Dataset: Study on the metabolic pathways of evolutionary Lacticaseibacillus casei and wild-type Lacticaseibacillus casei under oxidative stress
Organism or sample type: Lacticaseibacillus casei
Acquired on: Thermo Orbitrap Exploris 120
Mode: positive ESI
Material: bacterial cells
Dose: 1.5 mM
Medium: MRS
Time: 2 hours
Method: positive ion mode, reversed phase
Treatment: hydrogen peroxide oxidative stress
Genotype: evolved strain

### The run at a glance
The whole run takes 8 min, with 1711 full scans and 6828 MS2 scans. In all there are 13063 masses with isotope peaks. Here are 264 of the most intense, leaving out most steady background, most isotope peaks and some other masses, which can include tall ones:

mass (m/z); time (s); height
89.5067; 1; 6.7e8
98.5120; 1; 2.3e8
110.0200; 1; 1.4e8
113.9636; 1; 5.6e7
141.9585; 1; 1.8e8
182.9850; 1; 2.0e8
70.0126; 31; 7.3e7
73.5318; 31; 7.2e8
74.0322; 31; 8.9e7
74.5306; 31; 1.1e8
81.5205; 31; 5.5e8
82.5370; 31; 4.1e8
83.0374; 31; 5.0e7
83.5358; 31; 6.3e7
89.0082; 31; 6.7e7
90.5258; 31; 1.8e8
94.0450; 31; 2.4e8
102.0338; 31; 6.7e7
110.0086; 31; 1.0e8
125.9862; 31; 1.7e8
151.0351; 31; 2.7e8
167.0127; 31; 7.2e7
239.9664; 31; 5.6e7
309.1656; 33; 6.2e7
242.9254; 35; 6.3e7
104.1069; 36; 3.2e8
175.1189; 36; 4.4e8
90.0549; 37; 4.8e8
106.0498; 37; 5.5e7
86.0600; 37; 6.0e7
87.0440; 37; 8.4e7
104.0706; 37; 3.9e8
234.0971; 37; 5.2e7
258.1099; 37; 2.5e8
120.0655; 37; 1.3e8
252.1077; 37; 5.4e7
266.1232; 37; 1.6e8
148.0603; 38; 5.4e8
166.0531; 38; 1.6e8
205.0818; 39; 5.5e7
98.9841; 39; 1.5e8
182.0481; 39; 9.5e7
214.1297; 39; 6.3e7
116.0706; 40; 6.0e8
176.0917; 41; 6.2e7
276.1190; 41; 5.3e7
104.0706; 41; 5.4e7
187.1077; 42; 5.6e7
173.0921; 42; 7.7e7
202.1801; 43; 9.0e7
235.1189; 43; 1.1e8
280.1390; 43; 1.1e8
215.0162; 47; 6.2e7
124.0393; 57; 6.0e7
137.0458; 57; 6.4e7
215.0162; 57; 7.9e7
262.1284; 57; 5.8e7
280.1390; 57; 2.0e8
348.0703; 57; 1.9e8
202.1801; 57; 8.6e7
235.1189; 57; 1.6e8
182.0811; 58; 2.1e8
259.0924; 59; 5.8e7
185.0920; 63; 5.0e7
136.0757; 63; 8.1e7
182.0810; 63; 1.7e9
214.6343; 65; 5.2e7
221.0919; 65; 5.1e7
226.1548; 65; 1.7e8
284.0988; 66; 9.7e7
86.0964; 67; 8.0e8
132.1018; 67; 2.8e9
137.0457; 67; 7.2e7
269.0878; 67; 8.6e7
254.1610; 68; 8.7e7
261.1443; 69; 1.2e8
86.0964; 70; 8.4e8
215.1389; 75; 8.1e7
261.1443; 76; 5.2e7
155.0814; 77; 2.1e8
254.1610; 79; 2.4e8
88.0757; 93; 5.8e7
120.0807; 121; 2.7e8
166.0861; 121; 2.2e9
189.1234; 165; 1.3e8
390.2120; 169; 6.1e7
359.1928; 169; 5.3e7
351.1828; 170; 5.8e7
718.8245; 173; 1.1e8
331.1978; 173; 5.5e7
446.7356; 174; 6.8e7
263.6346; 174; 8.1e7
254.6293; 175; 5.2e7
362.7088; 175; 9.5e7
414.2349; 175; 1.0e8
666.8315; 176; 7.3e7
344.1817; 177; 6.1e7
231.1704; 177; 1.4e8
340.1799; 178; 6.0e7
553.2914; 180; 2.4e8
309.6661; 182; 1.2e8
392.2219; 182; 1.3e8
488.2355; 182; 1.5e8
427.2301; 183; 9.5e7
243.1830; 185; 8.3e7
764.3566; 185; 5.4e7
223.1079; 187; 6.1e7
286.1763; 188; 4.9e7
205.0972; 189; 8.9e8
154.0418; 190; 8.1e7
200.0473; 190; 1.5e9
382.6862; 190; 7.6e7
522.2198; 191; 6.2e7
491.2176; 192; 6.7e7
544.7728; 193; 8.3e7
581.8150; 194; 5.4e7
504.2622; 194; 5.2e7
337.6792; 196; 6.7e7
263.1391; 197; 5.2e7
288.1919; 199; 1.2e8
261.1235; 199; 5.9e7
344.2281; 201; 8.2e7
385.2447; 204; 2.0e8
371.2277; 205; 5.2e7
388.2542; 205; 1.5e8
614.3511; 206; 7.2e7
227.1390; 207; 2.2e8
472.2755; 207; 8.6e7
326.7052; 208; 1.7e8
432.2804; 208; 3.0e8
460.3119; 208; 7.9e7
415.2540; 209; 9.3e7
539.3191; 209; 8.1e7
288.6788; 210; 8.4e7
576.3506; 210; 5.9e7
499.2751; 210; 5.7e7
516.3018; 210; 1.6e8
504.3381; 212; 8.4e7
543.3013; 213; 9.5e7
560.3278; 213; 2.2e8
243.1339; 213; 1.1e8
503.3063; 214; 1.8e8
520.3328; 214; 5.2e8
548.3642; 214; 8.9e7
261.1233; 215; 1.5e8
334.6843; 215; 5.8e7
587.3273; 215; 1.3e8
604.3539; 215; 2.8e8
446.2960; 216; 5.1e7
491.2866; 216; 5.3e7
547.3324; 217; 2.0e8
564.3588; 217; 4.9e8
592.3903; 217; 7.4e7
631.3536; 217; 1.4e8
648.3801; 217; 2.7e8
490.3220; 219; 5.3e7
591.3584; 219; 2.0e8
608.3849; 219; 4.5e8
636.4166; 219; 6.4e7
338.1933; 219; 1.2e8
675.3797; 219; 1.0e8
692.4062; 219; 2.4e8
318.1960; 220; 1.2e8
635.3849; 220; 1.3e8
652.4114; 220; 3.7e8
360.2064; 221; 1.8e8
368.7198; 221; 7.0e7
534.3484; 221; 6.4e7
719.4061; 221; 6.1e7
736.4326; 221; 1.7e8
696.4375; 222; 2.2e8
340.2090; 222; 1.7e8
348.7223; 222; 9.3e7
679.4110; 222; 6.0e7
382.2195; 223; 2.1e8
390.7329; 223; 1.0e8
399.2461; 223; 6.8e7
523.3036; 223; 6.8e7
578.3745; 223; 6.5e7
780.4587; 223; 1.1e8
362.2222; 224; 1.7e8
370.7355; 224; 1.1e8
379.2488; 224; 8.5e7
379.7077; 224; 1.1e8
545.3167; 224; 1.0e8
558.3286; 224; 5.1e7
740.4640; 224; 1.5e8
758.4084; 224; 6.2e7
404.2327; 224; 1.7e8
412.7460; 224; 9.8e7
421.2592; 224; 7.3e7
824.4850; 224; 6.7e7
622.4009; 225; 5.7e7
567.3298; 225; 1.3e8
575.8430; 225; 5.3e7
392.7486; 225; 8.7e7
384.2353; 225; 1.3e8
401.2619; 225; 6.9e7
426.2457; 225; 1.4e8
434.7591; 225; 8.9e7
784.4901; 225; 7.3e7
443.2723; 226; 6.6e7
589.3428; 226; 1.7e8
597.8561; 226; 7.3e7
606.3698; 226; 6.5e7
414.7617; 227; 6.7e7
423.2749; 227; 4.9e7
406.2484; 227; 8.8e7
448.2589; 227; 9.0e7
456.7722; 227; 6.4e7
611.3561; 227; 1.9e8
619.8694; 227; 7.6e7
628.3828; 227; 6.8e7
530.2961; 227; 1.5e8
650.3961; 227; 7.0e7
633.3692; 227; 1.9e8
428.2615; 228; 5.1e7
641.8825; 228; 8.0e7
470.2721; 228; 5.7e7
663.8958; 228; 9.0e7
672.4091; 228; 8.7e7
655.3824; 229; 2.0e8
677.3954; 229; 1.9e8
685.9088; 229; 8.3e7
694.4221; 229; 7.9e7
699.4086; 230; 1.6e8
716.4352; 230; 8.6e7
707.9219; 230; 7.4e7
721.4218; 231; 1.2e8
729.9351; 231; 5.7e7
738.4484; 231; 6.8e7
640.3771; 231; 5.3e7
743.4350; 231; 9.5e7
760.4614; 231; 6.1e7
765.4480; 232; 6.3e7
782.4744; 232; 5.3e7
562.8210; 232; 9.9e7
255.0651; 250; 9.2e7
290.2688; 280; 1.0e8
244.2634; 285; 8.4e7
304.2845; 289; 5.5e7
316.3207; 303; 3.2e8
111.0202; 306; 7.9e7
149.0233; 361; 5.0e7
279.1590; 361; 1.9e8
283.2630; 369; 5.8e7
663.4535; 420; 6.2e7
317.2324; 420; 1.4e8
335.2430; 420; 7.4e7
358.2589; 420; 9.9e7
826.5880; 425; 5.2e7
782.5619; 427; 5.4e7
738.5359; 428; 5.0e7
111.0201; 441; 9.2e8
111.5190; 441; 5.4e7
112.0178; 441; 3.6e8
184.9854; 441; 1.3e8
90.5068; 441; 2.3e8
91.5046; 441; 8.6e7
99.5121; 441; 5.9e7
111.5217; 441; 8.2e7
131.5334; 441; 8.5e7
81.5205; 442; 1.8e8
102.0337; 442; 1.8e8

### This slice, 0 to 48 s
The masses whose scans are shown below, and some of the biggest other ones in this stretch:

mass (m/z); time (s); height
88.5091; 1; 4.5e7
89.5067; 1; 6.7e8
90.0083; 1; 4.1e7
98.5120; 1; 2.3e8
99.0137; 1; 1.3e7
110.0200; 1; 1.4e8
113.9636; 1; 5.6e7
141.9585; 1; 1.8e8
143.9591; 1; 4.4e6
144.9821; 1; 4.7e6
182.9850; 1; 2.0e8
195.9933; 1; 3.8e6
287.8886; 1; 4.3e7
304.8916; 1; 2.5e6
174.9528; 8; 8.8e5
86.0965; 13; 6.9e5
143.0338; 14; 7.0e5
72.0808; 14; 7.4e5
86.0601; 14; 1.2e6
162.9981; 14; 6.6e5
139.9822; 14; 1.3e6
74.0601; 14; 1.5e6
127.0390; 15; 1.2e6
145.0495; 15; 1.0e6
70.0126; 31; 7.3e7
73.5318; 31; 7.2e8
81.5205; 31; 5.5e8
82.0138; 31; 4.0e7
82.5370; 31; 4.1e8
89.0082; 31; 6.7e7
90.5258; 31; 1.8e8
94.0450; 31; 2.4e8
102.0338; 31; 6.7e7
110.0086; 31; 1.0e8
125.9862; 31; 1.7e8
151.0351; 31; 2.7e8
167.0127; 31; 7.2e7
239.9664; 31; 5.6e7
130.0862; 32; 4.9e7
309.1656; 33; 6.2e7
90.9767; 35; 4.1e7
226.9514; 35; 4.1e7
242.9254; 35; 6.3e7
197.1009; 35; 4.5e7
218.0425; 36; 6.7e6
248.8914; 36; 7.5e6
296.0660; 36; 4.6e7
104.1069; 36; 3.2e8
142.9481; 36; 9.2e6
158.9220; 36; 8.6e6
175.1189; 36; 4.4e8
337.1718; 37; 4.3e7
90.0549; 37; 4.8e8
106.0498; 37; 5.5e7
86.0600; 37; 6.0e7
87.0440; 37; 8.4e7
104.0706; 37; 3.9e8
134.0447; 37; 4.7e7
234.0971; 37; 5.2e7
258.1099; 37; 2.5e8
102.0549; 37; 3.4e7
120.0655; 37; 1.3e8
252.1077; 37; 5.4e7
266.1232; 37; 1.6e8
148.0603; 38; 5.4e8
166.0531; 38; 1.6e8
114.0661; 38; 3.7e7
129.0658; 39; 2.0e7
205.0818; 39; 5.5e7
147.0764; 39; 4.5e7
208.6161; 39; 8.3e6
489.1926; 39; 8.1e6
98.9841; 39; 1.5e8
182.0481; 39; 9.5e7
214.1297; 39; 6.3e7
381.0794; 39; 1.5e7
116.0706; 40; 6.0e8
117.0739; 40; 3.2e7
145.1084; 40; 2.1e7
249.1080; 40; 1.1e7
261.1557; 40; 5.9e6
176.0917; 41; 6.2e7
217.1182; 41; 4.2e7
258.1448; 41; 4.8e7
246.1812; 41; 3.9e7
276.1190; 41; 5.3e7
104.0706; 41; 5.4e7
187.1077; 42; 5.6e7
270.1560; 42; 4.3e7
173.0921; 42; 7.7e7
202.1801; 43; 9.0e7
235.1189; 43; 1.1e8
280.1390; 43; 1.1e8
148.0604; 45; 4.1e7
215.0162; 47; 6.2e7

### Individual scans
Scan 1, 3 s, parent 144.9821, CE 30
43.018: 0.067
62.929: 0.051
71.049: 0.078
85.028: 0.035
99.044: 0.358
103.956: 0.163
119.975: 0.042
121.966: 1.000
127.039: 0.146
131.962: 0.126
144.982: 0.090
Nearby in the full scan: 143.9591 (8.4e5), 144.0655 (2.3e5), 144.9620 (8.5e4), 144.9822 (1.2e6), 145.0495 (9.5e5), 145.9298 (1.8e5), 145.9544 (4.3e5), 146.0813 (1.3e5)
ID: Reads as inorganic or metal-containing ion.

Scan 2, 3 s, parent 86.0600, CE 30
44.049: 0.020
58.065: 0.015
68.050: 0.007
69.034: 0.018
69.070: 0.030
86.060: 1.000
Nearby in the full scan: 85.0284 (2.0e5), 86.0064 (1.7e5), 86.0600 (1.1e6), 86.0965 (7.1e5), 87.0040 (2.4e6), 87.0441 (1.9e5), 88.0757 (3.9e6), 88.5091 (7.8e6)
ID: Ion C4H8NO+, likely [M+H]+ of C4H7NO; structure open.
Peaks:
  44.049: C2H6N+ (C2H2O lost)
  58.065: C3H8N+ (CO lost)
  68.050: C4H6N+ (H2O lost)
  69.034: C4H5O+ (NH3 lost)
  86.060: C4H8NO+ precursor

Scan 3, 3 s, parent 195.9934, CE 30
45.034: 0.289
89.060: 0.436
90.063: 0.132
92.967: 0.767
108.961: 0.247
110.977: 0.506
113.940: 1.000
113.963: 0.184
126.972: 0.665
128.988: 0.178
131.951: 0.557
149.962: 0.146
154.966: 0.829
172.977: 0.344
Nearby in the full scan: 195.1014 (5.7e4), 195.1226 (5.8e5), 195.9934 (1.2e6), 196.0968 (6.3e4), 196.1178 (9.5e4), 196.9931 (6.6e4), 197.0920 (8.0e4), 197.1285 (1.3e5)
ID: Reads as inorganic or metal-containing ion.

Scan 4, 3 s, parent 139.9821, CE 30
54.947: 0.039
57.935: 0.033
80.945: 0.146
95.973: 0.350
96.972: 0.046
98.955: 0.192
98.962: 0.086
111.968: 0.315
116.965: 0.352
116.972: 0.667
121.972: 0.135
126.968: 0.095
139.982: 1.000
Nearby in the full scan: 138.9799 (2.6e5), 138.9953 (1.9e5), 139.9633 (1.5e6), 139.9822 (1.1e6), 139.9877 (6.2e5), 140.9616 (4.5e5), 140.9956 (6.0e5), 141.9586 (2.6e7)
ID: Reads as inorganic or metal-containing ion. The spectrum may be mixed.

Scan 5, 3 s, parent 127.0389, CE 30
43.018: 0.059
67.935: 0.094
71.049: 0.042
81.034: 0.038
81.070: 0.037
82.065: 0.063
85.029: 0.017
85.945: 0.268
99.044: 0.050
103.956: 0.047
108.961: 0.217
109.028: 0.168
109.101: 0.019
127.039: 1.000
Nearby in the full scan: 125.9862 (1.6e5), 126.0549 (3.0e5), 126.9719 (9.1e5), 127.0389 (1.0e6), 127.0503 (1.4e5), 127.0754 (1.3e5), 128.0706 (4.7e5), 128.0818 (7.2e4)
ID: Ion formula C6H7O3+; adduct and structure open. The spectrum may be mixed.

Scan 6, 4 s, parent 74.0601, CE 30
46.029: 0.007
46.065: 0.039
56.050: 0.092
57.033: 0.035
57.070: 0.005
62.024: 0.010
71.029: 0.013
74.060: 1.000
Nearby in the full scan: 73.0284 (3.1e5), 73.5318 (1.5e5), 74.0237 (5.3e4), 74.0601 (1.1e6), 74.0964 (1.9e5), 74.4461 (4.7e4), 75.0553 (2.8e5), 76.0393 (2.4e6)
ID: Ion C3H8NO+, likely [M+H]+ of C3H7NO; structure open.
Ranked candidates for C3H7NO [M+H]+:
  Aminoacetone, CC(=O)CN: 0.24
  Propanamide, CCC(N)=O: 0.04
  3-Aminopropanal, NCCC=O: 0.03
  none of these: 0.69
Peaks:
  46.029: CH4NO+ (C2H4 lost)
  46.065: C2H8N+ (CO lost)
  56.050: C3H6N+ (H2O lost)
  57.033: C3H5O+ (NH3 lost)
  74.060: C3H8NO+ precursor

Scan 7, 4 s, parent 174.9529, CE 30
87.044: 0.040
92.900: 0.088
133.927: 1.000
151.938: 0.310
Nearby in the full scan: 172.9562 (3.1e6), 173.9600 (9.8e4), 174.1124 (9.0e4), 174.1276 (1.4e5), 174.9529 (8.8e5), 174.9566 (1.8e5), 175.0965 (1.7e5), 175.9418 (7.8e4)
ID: Reads as inorganic or metal-containing ion.

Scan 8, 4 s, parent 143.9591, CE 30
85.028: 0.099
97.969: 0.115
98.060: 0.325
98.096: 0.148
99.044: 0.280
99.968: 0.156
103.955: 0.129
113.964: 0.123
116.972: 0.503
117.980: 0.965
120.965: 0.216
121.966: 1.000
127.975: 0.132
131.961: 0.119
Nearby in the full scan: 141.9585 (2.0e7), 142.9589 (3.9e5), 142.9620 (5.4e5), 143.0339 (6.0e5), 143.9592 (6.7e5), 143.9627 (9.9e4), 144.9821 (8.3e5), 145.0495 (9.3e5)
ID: Losses from the precursor: CO2 to 99.968. Formula: undetermined. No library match.

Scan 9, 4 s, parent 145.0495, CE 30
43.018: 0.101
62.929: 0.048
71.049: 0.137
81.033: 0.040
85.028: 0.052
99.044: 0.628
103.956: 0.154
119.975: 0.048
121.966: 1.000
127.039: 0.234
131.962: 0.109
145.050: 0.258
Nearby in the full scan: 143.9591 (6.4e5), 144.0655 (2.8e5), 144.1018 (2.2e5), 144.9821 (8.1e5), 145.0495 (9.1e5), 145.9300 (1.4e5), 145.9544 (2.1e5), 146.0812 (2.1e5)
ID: Ion formula C6H9O4+; adduct and structure open.

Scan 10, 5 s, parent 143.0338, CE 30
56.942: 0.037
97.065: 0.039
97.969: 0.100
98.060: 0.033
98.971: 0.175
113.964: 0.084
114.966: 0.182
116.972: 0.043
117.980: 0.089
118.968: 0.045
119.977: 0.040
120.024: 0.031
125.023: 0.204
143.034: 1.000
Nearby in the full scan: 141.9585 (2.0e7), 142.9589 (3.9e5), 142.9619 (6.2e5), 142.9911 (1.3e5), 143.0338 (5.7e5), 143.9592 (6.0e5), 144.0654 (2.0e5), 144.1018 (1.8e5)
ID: Ion C6H7O4+, likely [M+H]+ of C6H6O4; structure open. The spectrum may be mixed.

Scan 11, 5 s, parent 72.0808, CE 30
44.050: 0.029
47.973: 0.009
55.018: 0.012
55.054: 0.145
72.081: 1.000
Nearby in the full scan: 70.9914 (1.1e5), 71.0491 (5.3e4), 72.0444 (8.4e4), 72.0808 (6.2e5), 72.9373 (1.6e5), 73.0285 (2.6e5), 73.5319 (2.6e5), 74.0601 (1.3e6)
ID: Ion C4H10N+, likely [M+H]+ of C4H9N; structure open.
Ranked candidates for C4H9N [M+H]+:
  Pyrrolidine, C1CCNC1: 0.16
  none of these: 0.84
Peaks:
  44.050: C2H6N+ (C2H4 lost)
  55.054: C4H7+ (NH3 lost)
  72.081: C4H10N+ precursor

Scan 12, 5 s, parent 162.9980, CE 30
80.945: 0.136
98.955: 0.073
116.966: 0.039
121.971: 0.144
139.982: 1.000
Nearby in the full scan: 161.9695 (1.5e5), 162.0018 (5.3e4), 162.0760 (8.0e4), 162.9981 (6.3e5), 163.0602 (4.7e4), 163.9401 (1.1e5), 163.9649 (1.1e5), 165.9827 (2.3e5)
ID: Reads as inorganic or metal-containing ion.

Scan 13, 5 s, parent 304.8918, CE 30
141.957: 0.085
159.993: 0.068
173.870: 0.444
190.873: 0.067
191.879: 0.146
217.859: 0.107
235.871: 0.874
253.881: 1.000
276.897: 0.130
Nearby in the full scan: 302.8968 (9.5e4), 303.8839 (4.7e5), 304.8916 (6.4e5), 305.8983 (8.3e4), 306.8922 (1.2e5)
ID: Reads as inorganic or metal-containing ion.

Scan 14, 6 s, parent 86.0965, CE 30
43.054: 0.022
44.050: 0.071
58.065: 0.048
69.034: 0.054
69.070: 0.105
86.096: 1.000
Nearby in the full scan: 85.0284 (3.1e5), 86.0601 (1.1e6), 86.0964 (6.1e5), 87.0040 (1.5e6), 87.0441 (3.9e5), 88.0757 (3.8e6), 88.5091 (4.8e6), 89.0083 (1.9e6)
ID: Ion C5H12N+, likely [M+H]+ of C5H11N; structure open. The spectrum may be mixed.
Peaks:
  43.054: C3H7+ (C2H5N lost)
  44.050: C2H6N+ (C3H6 lost)
  58.065: C3H8N+ (C2H4 lost)
  69.070: C5H9+ (NH3 lost)
  86.096: C5H12N+ precursor

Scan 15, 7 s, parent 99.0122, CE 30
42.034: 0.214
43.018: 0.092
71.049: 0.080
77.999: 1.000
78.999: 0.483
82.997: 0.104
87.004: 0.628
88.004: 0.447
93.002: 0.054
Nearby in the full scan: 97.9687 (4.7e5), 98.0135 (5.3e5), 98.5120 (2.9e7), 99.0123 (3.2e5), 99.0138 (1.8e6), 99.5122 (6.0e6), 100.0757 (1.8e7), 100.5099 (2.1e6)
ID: Formula: undetermined. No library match. The spectrum may be mixed.

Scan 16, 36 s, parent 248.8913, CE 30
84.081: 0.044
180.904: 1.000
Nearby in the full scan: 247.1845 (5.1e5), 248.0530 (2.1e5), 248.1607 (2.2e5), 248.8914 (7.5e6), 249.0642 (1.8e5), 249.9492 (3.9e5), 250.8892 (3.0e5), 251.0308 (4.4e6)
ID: Reads as inorganic or metal-containing ion.

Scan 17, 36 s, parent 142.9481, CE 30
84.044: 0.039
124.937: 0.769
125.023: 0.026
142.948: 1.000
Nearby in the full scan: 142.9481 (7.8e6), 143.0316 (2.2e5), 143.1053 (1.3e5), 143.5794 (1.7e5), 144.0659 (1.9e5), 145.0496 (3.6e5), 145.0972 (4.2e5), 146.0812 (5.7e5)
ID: Losses from the precursor: H2O to 124.937. Formula: undetermined. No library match.

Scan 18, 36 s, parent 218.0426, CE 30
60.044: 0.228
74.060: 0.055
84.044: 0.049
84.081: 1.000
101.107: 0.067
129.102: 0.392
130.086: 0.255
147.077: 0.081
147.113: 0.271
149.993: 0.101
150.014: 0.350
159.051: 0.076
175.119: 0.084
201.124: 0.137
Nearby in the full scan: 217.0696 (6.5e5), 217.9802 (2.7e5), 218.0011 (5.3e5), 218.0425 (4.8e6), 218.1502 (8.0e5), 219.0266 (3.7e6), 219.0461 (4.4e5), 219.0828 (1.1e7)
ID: Small ions: 74.060 C3H8NO+, 60.044 C2H6NO+. Formula: undetermined. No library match.

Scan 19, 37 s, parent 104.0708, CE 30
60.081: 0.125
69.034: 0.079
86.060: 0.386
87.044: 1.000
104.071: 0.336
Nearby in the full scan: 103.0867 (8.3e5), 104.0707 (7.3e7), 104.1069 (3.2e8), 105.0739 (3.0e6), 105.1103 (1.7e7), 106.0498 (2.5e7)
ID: Likely gamma-Aminobutyric acid, NCCCC(=O)O (C4H9NO2, [M+H]+). The spectrum may be mixed.
Ranked candidates for C4H9NO2 [M+H]+:
  gamma-Aminobutyric acid, NCCCC(=O)O: 0.74
  none of these: 0.26
Peaks:
  60.081: C3H10N+ (CO2 lost)
  69.034: C4H5O+ (H2O + NH3 lost)
  86.060: C4H8NO+ (H2O lost)
  87.044: C4H7O2+ (NH3 lost)
  104.071: C4H10NO2+ precursor

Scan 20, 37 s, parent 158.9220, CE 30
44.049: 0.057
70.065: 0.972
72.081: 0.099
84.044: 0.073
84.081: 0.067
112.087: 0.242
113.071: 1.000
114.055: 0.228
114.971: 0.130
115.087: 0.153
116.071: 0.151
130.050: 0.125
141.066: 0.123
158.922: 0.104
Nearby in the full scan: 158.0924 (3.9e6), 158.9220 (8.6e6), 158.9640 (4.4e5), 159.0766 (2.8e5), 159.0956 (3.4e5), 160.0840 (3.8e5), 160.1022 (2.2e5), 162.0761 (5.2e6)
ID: Formula: undetermined. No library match.

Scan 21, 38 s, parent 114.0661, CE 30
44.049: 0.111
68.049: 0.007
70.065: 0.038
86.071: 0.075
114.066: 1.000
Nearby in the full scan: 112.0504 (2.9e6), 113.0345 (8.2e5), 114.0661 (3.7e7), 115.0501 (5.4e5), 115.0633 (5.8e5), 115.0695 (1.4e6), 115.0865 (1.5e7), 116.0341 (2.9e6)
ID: Ion C4H8N3O+, likely [M+H]+ of C4H7N3O; structure open.
Ranked candidates for C4H7N3O [M+H]+:
  Creatinine, Cn1cc(O)nc1N: 0.13
  none of these: 0.87
Peaks:
  44.049: C2H6N+ (C2H2N2O lost)
  86.071: C3H8N3+ (CO lost)
  114.066: C4H8N3O+ precursor

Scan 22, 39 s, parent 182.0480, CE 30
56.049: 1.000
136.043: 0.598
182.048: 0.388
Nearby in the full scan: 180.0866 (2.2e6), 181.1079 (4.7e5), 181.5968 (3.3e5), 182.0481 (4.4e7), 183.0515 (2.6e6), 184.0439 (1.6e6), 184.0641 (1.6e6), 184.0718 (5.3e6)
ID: Likely methionine sulfone, CS(=O)(=O)CCC(N)C(=O)O (C5H11NO4S, [M+H]+). Class: Carboxylic acids and derivatives.
Ranked candidates for C5H11NO4S [M+H]+:
  methionine sulfone, CS(=O)(=O)CCC(N)C(=O)O: 0.86
  none of these: 0.14
Peaks:
  56.049: C3H6N+
  136.043: C4H10NO2S+ (CH2O2 lost)
  182.048: C5H12NO4S+ precursor

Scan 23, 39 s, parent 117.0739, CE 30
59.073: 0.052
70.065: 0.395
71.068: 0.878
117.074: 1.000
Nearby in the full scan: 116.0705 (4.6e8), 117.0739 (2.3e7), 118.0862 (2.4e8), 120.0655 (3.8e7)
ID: Ion formula C5H10NO2+; adduct and structure open. The selected precursor is its M+1 isotope peak.

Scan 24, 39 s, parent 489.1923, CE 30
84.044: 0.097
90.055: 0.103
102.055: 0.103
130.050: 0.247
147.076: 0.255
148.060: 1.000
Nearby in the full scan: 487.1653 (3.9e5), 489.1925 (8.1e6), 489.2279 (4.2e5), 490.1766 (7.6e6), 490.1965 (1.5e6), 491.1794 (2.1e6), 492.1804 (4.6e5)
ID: Ranked ion formulas (unconfirmed): C17H33N2O14+, score 0.90. If C17H33N2O14+: assigned ions: 148.060 C5H10NO4+, 147.076 C5H11N2O3+, 130.050 C5H8NO3+, 102.055 C4H8NO2+, 90.055 C3H8NO2+, 84.044 C4H6NO+. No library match.

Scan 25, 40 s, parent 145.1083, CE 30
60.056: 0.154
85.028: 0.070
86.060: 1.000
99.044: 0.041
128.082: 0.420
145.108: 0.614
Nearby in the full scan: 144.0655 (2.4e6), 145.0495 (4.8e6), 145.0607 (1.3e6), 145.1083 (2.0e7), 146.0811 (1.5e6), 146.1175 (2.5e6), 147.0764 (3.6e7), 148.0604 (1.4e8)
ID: Likely 4-guanidinobutanamide, NC(=O)CCCN=C(N)N (C5H12N4O, [M+H]+).
Ranked candidates for C5H12N4O [M+H]+:
  4-guanidinobutanamide, NC(=O)CCCN=C(N)N: 0.81
  none of these: 0.19
Peaks:
  86.060: C4H8NO+ (CH5N3 lost)
  128.082: C5H10N3O+ (NH3 lost)
  145.108: C5H13N4O+ precursor

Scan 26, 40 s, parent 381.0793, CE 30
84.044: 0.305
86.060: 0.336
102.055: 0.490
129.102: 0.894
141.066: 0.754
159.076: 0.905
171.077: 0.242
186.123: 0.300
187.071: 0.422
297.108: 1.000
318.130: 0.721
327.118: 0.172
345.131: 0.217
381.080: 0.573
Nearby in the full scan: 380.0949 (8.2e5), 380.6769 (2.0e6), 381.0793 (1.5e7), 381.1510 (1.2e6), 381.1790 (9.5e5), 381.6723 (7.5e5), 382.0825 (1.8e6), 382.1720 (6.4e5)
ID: Small ions: 159.076 C6H11N2O3+, 141.066 C6H9N2O2+, 129.102 C6H13N2O+, 102.055 C4H8NO2+, 86.060 C4H8NO+, 84.044 C4H6NO+. Formula: undetermined. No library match.

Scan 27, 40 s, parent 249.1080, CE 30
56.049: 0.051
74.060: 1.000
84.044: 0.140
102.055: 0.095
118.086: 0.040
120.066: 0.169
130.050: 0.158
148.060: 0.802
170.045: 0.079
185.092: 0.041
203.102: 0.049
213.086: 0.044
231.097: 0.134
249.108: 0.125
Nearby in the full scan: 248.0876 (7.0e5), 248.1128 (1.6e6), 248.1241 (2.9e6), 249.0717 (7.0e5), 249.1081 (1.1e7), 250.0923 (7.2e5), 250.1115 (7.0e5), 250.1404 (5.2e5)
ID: Tentatively Thr-Glu, CC(O)C(N)C(=O)NC(CCC(=O)O)C(=O)O or a related isomer (C9H16N2O6, [M+H]+). Class: Carboxylic acids and derivatives.
Peaks:
  56.049: C3H6N+
  74.060: C3H8NO+
  84.044: C4H6NO+
  102.055: C4H8NO2+
  120.066: C4H10NO3+
  130.050: C5H8NO3+
  148.060: C5H10NO4+
  170.045: C7H8NO4+
  185.092: C8H13N2O3+ (CH2O2 + H2O lost)
  203.102: C8H15N2O4+ (CH2O2 lost)
  213.086: C9H13N2O4+ (2 H2O lost)
  231.097: C9H15N2O5+ (H2O lost)
  249.108: C9H17N2O6+ precursor

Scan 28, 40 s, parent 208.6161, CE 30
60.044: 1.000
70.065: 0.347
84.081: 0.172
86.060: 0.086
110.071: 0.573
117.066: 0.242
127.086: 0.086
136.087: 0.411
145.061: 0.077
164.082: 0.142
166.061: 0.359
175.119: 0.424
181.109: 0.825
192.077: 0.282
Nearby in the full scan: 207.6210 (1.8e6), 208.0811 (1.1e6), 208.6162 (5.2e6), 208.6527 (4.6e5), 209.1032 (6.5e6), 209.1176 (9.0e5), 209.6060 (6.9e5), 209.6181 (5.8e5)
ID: Formula: undetermined. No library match. The spectrum may be mixed.

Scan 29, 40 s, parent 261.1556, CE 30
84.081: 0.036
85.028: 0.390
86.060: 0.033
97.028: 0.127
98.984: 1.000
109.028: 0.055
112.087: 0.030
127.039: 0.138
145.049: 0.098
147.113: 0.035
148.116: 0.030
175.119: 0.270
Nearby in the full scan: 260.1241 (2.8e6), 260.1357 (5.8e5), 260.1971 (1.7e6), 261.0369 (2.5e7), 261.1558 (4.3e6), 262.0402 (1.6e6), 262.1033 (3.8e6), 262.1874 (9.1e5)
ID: Ion formula C10H21N4O4+; adduct and structure open. Another ion of the same compound would help confirm this. Some main peaks are unassigned, so the spectrum may be mixed. The spectrum may be mixed.

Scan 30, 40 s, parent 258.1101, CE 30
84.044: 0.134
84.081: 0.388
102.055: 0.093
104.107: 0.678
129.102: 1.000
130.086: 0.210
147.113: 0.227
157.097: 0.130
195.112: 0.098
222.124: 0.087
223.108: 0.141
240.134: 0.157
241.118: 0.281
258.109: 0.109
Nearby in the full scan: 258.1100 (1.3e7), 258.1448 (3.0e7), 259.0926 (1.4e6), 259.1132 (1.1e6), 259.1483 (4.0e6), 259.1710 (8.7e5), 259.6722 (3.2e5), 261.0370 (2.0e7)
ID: Ion formula C8H21NO6P+; adduct and structure open. The spectrum may be mixed.

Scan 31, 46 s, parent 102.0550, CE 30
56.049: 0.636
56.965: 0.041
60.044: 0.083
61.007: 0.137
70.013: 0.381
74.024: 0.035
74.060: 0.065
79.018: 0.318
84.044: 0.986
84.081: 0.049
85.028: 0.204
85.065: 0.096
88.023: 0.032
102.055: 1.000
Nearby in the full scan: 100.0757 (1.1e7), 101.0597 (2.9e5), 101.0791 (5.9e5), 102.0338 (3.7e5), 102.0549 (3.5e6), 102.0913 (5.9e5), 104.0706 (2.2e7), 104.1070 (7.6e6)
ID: Best ion formula, uncertain: C4H8NO2+. May be an in-source fragment.
Peaks:
  56.049: C3H6N+ (CH2O2 lost)
  60.044: C2H6NO+ (C2H2O lost)
  74.060: C3H8NO+ (CO lost)
  84.044: C4H6NO+ (H2O lost)
  85.028: C4H5O2+ (NH3 lost)
  102.055: C4H8NO2+ precursor

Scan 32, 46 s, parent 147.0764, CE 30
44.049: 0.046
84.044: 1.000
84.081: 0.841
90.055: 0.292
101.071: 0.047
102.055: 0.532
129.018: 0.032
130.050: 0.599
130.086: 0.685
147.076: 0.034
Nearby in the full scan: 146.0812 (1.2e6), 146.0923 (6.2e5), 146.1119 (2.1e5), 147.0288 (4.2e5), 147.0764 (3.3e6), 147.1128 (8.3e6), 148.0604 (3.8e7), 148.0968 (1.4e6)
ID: [M+H]+ of C5H10N2O3; probably Glutamine, NC(=O)CCC(N)C(=O)O or a near isomer. The spectrum may be mixed.
Ranked candidates for C5H10N2O3 [M+H]+:
  Glutamine, NC(=O)CCC(N)C(=O)O: 0.44
  none of these: 0.56
Peaks:
  44.049: C2H6N+
  84.044: C4H6NO+ (CH5NO2 lost)
  90.055: C3H8NO2+ (C2H3NO lost)
  101.071: C4H9N2O+ (CH2O2 lost)
  102.055: C4H8NO2+ (CH3NO lost)
  130.050: C5H8NO3+ (NH3 lost)
  147.076: C5H11N2O3+ precursor

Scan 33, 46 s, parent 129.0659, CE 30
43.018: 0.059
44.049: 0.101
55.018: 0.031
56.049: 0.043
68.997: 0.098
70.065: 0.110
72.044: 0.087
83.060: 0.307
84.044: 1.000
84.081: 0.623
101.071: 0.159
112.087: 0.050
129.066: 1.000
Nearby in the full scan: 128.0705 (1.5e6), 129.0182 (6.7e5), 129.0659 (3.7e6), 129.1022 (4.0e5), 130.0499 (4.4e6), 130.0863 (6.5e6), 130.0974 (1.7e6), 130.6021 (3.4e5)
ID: Likely Glutamine, NC(=O)CCC(N)C(=O)O (C5H10N2O3, [M+H-H2O]+).
Ranked candidates for C5H10N2O3 [M+H-H2O]+:
  Glutamine, NC(=O)CCC(N)C(=O)O: 0.86
  none of these: 0.14
Peaks:
  43.018: C2H3O+ (C3H6N2O lost)
  44.049: C2H6N+ (C3H3NO2 lost)
  56.049: C3H6N+ (C2H3NO2 lost)
  68.997: C3HO2+ (C2H8N2 lost)
  70.065: C4H8N+ (CHNO2 lost)
  72.044: C3H6NO+ (C2H3NO lost)
  83.060: C4H7N2+ (CH2O2 lost)
  84.044: C4H6NO+ (CH3NO lost)
  101.071: C4H9N2O+ (CO lost)
  129.066: C5H9N2O2+ precursor

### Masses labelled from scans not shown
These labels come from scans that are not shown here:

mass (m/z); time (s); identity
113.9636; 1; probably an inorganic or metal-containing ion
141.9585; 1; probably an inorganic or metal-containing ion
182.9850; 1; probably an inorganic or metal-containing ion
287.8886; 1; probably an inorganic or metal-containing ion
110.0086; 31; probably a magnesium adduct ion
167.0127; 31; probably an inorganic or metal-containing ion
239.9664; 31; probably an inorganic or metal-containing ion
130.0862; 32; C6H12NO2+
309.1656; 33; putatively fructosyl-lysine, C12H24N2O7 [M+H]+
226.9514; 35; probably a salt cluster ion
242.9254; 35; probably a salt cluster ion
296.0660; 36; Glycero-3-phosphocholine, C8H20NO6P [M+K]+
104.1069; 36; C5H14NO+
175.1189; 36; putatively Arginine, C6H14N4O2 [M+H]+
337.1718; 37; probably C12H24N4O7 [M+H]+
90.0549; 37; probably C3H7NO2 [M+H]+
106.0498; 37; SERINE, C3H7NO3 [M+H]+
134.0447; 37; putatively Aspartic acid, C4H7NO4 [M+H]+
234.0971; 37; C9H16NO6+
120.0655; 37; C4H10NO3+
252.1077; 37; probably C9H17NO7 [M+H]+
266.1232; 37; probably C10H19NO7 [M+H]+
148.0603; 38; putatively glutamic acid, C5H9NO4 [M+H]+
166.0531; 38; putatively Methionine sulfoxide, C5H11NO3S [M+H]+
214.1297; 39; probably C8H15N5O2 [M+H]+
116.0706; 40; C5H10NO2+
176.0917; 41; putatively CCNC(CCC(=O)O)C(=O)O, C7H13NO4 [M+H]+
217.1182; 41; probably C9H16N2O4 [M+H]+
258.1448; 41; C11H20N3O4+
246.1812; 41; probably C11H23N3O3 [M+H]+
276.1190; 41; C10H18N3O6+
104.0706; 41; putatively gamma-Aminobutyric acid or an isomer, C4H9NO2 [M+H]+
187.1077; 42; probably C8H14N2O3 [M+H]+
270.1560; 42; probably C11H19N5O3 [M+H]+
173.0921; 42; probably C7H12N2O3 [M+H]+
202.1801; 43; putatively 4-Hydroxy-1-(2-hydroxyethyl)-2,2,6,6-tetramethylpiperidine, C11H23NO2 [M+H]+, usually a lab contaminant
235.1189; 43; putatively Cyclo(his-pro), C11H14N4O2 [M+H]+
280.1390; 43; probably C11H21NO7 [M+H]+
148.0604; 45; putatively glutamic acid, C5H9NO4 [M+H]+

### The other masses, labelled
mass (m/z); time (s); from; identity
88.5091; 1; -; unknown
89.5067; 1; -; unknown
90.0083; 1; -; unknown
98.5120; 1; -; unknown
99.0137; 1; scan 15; unknown
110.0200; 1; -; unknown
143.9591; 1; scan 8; unknown
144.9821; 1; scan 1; probably an inorganic or metal-containing ion
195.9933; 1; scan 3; probably an inorganic or metal-containing ion
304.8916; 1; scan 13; probably an inorganic or metal-containing ion
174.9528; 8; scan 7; probably an inorganic or metal-containing ion
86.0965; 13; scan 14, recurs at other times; probably C5H11N [M+H]+ (the spectrum may be mixed) (perhaps background, or a peak's tail)
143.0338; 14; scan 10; probably C6H6O4 [M+H]+ (the spectrum may be mixed)
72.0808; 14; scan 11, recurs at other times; probably C4H9N [M+H]+ (perhaps background, or a peak's tail)
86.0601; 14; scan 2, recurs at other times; probably C4H7NO [M+H]+ (perhaps background, or a peak's tail)
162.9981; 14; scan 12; probably an inorganic or metal-containing ion
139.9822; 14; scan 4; probably an inorganic or metal-containing ion
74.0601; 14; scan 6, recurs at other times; probably C3H7NO [M+H]+ (perhaps background, or a peak's tail)
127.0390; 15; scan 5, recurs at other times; probably C6H7O3+ (the spectrum may be mixed) (perhaps background, or a peak's tail)
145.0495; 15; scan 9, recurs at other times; probably C6H9O4+ (perhaps background, or a peak's tail)
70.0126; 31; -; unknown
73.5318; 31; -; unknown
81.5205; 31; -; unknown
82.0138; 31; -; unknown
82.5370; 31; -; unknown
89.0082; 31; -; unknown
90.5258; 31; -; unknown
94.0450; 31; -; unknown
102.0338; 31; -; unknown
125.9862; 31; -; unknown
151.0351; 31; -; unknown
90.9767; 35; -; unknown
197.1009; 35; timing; probably [M+Na]+ of the molecule that gives 175.1189 (putatively Arginine)
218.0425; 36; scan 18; unknown
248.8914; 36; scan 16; probably an inorganic or metal-containing ion
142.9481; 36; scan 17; unknown
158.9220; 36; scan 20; unknown
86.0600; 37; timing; probably [M+H-H2O]+ of the molecule that gives 104.0706 (likely gamma-Aminobutyric acid)
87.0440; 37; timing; probably [M+H-NH3]+ of the molecule that gives 104.0706 (likely gamma-Aminobutyric acid)
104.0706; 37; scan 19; likely gamma-Aminobutyric acid, C4H9NO2 [M+H]+ (the spectrum may be mixed)
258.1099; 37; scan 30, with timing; probably [M+H]+ of the molecule that gives 296.0660 (Glycero-3-phosphocholine)
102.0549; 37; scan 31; tentatively C4H8NO2+
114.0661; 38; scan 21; probably C4H7N3O [M+H]+
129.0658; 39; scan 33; likely Glutamine, C5H10N2O3 [M+H-H2O]+
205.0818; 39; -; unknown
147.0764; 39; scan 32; likely Glutamine or an isomer, C5H10N2O3 [M+H]+ (the spectrum may be mixed)
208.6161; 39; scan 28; unknown
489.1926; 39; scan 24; unknown
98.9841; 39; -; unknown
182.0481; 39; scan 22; likely methionine sulfone, C5H11NO4S [M+H]+
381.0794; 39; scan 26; unknown
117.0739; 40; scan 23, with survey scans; probably an isotope peak of 116.0706
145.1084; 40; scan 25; likely 4-guanidinobutanamide, C5H12N4O [M+H]+
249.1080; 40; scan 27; tentatively Thr-Glu or an isomer, C9H16N2O6 [M+H]+
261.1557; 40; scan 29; probably C10H21N4O4+ (the spectrum may be mixed)
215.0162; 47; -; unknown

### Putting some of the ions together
- At 36 s, 2 masses probably come from one molecule, Glycero-3-phosphocholine (C8H20NO6P): 296.0660 [M+K]+ and 258.1099 [M+H]+.
- At 36 s, 2 masses probably come from one molecule, putatively Arginine (C6H14N4O2): 175.1189 [M+H]+ and 197.1009 [M+Na]+.
- At 37 s, 3 masses probably come from one molecule, likely gamma-Aminobutyric acid (C4H9NO2): 104.0706 [M+H]+, 86.0600 [M+H-H2O]+ and 87.0440 [M+H-NH3]+.